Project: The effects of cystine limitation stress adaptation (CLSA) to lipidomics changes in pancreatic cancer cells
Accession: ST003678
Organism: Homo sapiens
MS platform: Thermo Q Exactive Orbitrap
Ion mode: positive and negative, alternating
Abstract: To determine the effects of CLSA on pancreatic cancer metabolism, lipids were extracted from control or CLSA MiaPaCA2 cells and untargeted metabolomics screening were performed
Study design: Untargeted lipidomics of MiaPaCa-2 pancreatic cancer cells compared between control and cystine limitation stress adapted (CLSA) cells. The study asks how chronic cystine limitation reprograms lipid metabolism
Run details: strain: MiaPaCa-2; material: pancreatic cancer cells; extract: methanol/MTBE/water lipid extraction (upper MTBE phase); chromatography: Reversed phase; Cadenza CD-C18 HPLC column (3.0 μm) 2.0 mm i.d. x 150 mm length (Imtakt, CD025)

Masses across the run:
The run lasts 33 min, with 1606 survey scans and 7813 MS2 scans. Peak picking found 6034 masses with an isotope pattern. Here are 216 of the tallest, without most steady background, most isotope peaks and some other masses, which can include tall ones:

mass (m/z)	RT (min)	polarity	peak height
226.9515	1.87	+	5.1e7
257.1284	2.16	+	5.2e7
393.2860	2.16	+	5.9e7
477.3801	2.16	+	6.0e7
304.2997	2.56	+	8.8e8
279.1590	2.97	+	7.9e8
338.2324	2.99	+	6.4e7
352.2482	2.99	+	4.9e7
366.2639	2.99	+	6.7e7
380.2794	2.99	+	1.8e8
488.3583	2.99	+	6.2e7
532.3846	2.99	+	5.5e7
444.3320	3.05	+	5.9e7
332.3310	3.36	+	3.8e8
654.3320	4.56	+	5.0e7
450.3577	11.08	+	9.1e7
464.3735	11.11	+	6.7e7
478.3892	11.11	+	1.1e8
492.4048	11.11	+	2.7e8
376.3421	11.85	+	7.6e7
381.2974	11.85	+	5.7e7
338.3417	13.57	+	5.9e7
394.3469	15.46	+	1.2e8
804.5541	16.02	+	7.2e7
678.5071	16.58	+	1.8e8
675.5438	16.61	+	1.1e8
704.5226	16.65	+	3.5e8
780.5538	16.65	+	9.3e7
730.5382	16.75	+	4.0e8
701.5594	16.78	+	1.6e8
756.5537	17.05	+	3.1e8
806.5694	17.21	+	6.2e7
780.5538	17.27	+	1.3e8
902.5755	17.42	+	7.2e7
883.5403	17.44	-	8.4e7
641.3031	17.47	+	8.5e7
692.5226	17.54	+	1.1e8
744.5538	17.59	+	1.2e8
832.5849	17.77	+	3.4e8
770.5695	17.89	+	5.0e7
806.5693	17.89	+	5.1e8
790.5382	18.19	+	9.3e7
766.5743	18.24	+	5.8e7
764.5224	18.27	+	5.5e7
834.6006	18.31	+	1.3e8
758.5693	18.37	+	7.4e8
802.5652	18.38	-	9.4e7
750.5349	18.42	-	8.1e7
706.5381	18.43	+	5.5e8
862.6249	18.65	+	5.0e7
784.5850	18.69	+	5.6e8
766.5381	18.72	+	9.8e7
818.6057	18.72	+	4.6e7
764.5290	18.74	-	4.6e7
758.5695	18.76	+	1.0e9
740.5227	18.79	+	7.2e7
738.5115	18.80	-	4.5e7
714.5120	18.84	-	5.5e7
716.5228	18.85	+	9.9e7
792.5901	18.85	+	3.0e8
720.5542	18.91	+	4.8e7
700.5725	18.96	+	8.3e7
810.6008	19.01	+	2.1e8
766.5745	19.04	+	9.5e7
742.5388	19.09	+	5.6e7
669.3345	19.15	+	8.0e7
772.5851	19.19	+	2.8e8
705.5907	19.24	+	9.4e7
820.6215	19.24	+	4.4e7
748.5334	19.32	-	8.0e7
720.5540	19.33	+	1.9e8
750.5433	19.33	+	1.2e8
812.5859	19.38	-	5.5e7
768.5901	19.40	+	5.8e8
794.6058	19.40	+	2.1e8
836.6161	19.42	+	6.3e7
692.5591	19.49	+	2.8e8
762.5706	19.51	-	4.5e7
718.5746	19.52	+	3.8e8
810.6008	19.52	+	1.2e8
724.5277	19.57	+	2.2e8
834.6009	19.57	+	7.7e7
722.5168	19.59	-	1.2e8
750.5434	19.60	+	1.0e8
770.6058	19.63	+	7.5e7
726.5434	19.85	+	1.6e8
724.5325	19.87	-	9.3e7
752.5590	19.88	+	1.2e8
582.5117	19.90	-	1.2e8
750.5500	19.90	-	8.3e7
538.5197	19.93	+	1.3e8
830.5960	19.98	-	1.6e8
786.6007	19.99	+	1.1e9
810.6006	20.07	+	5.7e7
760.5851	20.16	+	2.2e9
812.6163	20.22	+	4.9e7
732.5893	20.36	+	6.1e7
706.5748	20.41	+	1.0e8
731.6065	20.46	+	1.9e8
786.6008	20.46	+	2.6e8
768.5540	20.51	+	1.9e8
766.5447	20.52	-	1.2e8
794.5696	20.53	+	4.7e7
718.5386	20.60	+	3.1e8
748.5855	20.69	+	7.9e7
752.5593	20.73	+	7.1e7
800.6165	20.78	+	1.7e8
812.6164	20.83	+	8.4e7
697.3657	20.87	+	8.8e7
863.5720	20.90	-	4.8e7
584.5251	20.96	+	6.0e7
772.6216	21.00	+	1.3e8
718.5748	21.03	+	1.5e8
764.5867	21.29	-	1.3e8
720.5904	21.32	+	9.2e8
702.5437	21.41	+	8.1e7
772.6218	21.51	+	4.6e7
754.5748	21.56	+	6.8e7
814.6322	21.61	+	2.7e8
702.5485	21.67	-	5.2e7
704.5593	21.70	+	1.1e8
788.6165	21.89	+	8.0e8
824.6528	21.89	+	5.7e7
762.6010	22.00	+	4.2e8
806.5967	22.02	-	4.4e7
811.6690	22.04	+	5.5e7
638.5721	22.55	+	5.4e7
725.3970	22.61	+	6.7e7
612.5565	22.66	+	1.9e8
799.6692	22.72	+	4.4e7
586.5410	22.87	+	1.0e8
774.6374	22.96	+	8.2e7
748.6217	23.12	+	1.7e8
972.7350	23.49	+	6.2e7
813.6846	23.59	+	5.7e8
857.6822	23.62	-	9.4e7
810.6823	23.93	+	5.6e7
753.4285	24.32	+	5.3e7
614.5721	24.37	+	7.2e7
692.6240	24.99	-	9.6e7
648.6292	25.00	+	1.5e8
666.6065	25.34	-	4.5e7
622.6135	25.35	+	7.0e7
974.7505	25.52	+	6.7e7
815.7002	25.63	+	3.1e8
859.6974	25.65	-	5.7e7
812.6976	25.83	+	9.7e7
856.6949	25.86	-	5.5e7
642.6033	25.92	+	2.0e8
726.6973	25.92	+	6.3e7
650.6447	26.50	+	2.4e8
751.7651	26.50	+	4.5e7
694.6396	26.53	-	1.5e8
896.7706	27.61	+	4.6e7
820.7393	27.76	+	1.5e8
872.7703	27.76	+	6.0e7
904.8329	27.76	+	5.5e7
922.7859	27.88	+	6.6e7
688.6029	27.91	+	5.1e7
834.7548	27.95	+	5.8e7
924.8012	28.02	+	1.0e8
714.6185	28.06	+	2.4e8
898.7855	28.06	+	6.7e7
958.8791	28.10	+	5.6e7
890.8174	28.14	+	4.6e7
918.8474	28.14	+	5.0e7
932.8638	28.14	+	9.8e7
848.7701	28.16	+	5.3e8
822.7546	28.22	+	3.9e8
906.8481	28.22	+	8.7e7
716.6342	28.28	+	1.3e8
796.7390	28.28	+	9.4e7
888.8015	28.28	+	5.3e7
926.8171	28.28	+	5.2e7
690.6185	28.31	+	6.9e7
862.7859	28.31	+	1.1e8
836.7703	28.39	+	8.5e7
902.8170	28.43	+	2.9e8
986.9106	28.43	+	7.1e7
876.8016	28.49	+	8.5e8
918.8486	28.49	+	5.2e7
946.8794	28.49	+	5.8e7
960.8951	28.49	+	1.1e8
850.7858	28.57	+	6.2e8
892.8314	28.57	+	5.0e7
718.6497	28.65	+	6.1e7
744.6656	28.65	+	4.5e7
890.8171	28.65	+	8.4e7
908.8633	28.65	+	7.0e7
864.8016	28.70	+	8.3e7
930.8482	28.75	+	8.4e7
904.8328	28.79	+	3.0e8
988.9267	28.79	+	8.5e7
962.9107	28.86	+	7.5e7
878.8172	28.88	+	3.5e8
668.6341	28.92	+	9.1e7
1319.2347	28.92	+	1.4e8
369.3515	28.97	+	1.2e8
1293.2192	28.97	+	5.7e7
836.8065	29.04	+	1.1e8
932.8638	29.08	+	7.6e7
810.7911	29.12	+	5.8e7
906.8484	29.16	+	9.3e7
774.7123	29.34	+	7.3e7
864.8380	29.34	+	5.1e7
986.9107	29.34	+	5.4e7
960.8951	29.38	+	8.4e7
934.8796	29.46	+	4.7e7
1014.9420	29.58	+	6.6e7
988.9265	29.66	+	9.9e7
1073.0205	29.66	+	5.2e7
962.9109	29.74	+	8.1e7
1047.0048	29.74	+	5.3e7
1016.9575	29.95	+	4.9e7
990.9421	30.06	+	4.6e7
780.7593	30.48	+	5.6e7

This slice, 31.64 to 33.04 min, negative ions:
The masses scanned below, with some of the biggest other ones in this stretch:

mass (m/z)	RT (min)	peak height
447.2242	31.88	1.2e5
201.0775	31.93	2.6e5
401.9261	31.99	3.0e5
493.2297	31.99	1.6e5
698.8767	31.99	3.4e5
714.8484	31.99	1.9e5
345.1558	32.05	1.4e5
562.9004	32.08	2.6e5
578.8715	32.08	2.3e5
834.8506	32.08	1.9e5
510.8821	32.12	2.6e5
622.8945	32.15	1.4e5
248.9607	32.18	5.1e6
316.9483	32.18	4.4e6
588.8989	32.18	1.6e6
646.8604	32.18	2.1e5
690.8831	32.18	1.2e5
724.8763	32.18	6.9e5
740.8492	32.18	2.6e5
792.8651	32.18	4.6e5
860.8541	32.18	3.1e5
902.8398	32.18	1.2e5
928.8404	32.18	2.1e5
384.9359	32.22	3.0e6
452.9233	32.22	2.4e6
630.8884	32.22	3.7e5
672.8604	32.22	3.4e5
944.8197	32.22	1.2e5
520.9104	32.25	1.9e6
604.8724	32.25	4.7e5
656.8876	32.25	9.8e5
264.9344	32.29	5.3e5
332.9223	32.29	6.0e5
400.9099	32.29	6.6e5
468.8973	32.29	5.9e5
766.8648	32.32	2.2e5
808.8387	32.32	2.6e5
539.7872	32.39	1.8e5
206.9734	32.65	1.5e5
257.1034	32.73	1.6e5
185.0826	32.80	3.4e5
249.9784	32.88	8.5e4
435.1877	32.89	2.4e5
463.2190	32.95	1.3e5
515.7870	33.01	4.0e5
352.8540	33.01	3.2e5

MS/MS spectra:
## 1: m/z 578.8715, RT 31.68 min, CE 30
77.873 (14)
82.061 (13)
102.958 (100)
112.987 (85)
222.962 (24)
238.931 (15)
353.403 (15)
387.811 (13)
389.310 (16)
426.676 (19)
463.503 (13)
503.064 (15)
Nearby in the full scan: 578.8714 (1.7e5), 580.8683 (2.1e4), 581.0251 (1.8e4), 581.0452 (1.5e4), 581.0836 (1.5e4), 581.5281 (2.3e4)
Likely inorganic or metal-containing ion.

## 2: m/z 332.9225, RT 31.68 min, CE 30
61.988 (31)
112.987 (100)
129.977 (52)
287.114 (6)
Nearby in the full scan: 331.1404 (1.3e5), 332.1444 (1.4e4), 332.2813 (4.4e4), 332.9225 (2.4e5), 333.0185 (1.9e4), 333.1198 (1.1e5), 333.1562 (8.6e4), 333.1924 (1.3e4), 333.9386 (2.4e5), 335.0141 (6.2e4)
Likely inorganic or metal-containing ion. The spectrum may be mixed.

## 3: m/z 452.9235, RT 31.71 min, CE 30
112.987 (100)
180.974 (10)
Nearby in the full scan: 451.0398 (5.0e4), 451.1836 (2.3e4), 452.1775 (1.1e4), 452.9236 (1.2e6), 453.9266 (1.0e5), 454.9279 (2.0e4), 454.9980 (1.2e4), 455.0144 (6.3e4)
Reads as salt cluster ion (C7H7O14Na6-).

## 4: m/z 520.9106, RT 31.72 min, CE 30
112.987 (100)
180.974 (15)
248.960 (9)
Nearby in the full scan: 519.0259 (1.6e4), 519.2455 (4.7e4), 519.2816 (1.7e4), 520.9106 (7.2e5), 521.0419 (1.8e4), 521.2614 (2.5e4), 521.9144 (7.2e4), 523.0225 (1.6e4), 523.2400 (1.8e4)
Likely inorganic or metal-containing ion.

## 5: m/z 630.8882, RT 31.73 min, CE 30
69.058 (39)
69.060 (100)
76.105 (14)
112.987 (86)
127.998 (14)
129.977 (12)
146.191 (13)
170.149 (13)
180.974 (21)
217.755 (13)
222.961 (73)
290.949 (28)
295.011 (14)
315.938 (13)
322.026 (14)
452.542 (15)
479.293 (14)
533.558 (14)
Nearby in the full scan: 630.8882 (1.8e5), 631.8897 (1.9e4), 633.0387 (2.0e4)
Likely inorganic or metal-containing ion. A better scan would help confirm this.

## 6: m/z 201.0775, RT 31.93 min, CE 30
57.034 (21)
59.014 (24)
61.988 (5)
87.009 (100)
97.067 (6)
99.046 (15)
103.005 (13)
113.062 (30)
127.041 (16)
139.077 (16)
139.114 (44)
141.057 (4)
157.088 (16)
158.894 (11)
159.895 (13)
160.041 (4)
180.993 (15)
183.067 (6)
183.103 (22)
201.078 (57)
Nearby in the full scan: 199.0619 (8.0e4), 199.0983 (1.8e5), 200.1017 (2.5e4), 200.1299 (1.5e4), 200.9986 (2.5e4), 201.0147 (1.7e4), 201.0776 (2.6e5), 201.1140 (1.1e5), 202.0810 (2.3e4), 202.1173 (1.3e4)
Tentative composition C9H13O5-.
Peak assignments: 57.034 C3H5O-; 59.014 C2H3O2-; 87.009 C3H3O3-; 97.067 C6H9O-; 99.046 C5H7O2-; 103.005 C3H3O4- loss of C6H10O; 113.062 C6H9O2- loss of C3H4O3; 127.041 C6H7O3- loss of C3H6O2; 139.077 C8H11O2- loss of CH2O3; 141.057 C7H9O3- loss of C2H4O2; 157.088 C8H13O3- loss of CO2; 183.067 C9H11O4- loss of H2O; 201.078 precursor

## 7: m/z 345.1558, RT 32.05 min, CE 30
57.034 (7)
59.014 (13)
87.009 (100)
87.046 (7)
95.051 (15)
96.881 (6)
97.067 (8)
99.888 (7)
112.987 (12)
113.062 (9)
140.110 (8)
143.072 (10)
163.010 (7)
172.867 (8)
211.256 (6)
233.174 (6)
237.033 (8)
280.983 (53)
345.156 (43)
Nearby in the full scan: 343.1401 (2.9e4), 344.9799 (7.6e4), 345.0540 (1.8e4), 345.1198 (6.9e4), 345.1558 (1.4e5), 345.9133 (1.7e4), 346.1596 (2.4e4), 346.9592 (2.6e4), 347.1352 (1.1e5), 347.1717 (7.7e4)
Tentative composition C16H25O8-. This spectrum alone may not be enough to confirm it. The spectrum may be mixed.
Peak assignments: 57.034 C3H5O-; 59.014 C2H3O2-; 87.009 C3H3O3-; 87.046 C4H7O2-; 95.051 C6H7O-; 97.067 C6H9O-; 113.062 C6H9O2-; 143.072 C7H11O3-; 345.156 precursor

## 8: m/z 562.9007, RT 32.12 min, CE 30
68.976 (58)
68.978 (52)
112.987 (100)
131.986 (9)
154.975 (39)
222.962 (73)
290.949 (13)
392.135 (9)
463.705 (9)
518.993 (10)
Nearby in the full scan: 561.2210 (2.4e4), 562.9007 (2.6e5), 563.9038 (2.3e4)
Likely inorganic or metal-containing ion.

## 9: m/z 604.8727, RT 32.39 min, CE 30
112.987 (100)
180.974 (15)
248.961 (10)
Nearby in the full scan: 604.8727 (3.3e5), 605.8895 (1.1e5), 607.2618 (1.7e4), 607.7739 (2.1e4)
Likely inorganic or metal-containing ion.

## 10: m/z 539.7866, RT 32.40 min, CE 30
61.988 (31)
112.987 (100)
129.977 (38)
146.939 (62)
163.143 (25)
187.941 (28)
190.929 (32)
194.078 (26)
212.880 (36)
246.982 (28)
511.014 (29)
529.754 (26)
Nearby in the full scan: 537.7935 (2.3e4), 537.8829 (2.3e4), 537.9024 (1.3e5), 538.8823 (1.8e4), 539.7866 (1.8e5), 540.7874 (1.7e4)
Likely inorganic or metal-containing ion.

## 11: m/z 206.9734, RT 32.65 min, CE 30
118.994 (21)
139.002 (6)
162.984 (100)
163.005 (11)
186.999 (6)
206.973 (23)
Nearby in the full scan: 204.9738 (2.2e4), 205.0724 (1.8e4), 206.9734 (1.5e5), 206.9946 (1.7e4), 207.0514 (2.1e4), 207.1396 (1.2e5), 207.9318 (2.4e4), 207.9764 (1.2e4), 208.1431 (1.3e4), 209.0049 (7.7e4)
Likely inorganic or metal-containing ion. The spectrum may be mixed.

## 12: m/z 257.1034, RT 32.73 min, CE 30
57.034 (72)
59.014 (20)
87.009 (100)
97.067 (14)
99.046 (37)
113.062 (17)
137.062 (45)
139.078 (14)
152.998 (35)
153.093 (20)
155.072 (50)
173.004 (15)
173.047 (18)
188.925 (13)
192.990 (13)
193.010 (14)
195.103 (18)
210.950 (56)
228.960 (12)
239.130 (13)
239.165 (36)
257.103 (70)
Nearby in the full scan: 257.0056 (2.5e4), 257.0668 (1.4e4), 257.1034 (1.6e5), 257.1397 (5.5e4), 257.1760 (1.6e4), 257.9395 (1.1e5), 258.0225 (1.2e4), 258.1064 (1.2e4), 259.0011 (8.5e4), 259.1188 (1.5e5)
Composition C12H17O6-; not identified further.
Peak assignments: 57.034 C3H5O-; 59.014 C2H3O2-; 87.009 C3H3O3-; 97.067 C6H9O-; 99.046 C5H7O2-; 113.062 C6H9O2-; 137.062 C8H9O2-; 139.078 C8H11O2-; 153.093 C9H13O2-; 155.072 C8H11O3-; 173.047 C7H9O5- loss of C5H8O; 195.103 C11H15O3- loss of CH2O3; 257.103 precursor

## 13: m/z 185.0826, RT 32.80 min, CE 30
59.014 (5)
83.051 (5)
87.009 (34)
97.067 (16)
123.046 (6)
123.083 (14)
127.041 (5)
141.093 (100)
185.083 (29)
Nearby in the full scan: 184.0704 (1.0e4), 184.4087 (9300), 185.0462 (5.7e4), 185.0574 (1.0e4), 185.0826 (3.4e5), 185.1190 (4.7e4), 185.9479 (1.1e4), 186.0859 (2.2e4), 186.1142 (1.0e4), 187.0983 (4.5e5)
Ion C9H13O4-, likely [M-H]- of C9H14O4; structure open.
Peak assignments: 59.014 C2H3O2-; 83.051 C5H7O-; 87.009 C3H3O3- loss of C6H10O; 97.067 C6H9O- loss of C3H4O3; 123.046 C7H7O2- loss of C2H6O2; 123.083 C8H11O- loss of CH2O3; 127.041 C6H7O3- loss of C3H6O; 141.093 C8H13O2- loss of CO2; 185.083 precursor

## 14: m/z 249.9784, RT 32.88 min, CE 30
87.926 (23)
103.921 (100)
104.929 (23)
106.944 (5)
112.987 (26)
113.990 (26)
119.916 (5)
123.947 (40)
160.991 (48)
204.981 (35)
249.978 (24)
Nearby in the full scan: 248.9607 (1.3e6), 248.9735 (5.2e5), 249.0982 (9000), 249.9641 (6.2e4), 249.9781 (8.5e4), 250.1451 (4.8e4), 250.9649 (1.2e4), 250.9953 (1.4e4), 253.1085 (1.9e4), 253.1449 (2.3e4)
Likely inorganic or metal-containing ion. The spectrum may be mixed.

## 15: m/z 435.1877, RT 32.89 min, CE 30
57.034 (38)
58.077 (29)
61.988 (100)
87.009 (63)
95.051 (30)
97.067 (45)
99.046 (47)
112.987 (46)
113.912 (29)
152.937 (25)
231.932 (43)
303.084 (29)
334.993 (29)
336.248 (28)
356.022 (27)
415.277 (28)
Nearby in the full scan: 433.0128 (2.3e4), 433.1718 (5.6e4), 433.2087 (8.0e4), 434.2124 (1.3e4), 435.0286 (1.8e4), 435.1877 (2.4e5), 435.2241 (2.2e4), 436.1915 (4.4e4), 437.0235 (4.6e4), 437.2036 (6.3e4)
Low-mass fragments fit 87.009 C3H3O3-, 57.034 C3H5O-. No confident formula. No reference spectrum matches.

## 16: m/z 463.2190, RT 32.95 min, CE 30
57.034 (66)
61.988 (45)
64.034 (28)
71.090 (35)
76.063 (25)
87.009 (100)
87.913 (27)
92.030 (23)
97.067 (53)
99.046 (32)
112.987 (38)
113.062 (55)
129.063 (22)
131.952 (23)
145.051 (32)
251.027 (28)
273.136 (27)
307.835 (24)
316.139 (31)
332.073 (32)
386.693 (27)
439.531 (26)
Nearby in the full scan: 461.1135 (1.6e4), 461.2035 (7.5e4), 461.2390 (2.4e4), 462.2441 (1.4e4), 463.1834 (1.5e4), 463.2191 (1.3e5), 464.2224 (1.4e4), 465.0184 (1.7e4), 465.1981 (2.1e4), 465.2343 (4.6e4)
Tentative composition C21H35O11-.

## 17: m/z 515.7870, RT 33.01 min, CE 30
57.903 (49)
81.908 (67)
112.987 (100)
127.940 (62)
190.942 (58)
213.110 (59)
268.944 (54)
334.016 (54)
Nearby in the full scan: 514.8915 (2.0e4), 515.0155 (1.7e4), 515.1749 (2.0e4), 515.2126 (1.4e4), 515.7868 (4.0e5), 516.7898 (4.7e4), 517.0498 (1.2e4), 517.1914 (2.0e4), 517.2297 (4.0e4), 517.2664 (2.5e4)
Likely inorganic or metal-containing ion.

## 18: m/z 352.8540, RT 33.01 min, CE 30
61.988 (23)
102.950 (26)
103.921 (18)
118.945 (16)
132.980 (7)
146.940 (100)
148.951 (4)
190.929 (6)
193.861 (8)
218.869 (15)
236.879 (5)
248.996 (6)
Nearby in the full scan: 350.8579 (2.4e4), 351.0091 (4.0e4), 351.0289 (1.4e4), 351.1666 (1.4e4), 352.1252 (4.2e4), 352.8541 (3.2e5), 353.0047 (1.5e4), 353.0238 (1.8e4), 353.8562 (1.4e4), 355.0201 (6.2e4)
Likely inorganic or metal-containing ion.

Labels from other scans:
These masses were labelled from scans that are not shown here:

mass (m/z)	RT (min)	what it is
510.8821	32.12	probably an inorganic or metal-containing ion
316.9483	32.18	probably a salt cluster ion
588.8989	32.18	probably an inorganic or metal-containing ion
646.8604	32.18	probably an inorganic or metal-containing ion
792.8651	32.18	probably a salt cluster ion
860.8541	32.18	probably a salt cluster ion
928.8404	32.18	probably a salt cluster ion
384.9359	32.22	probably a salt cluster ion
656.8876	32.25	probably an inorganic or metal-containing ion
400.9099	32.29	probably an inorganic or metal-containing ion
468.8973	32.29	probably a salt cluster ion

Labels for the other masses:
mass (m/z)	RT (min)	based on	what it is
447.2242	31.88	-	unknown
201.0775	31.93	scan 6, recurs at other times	tentatively C9H13O5- (perhaps background, or a peak's tail)
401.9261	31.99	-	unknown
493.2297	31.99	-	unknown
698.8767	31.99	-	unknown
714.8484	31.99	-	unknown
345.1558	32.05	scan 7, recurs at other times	tentatively C16H25O8- (the spectrum may be mixed) (perhaps background, or a peak's tail)
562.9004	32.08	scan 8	probably an inorganic or metal-containing ion
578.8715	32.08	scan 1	probably an inorganic or metal-containing ion
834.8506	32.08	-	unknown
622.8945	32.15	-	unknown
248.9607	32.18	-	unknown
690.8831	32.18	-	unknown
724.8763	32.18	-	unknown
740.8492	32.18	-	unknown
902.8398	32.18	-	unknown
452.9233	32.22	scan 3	probably a salt cluster ion
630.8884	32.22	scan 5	probably an inorganic or metal-containing ion
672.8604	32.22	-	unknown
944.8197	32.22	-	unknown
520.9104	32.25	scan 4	probably an inorganic or metal-containing ion
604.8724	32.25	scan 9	probably an inorganic or metal-containing ion
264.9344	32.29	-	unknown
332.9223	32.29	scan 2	probably an inorganic or metal-containing ion
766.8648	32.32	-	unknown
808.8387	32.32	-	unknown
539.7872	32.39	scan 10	probably an inorganic or metal-containing ion
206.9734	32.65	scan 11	probably an inorganic or metal-containing ion
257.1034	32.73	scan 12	C12H17O6-
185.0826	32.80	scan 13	probably C9H14O4 [M-H]-
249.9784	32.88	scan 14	probably an inorganic or metal-containing ion
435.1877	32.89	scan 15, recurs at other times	unknown (perhaps background, or a peak's tail)
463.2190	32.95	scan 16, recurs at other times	tentatively C21H35O11- (perhaps background, or a peak's tail)
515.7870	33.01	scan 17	probably an inorganic or metal-containing ion
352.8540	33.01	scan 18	probably an inorganic or metal-containing ion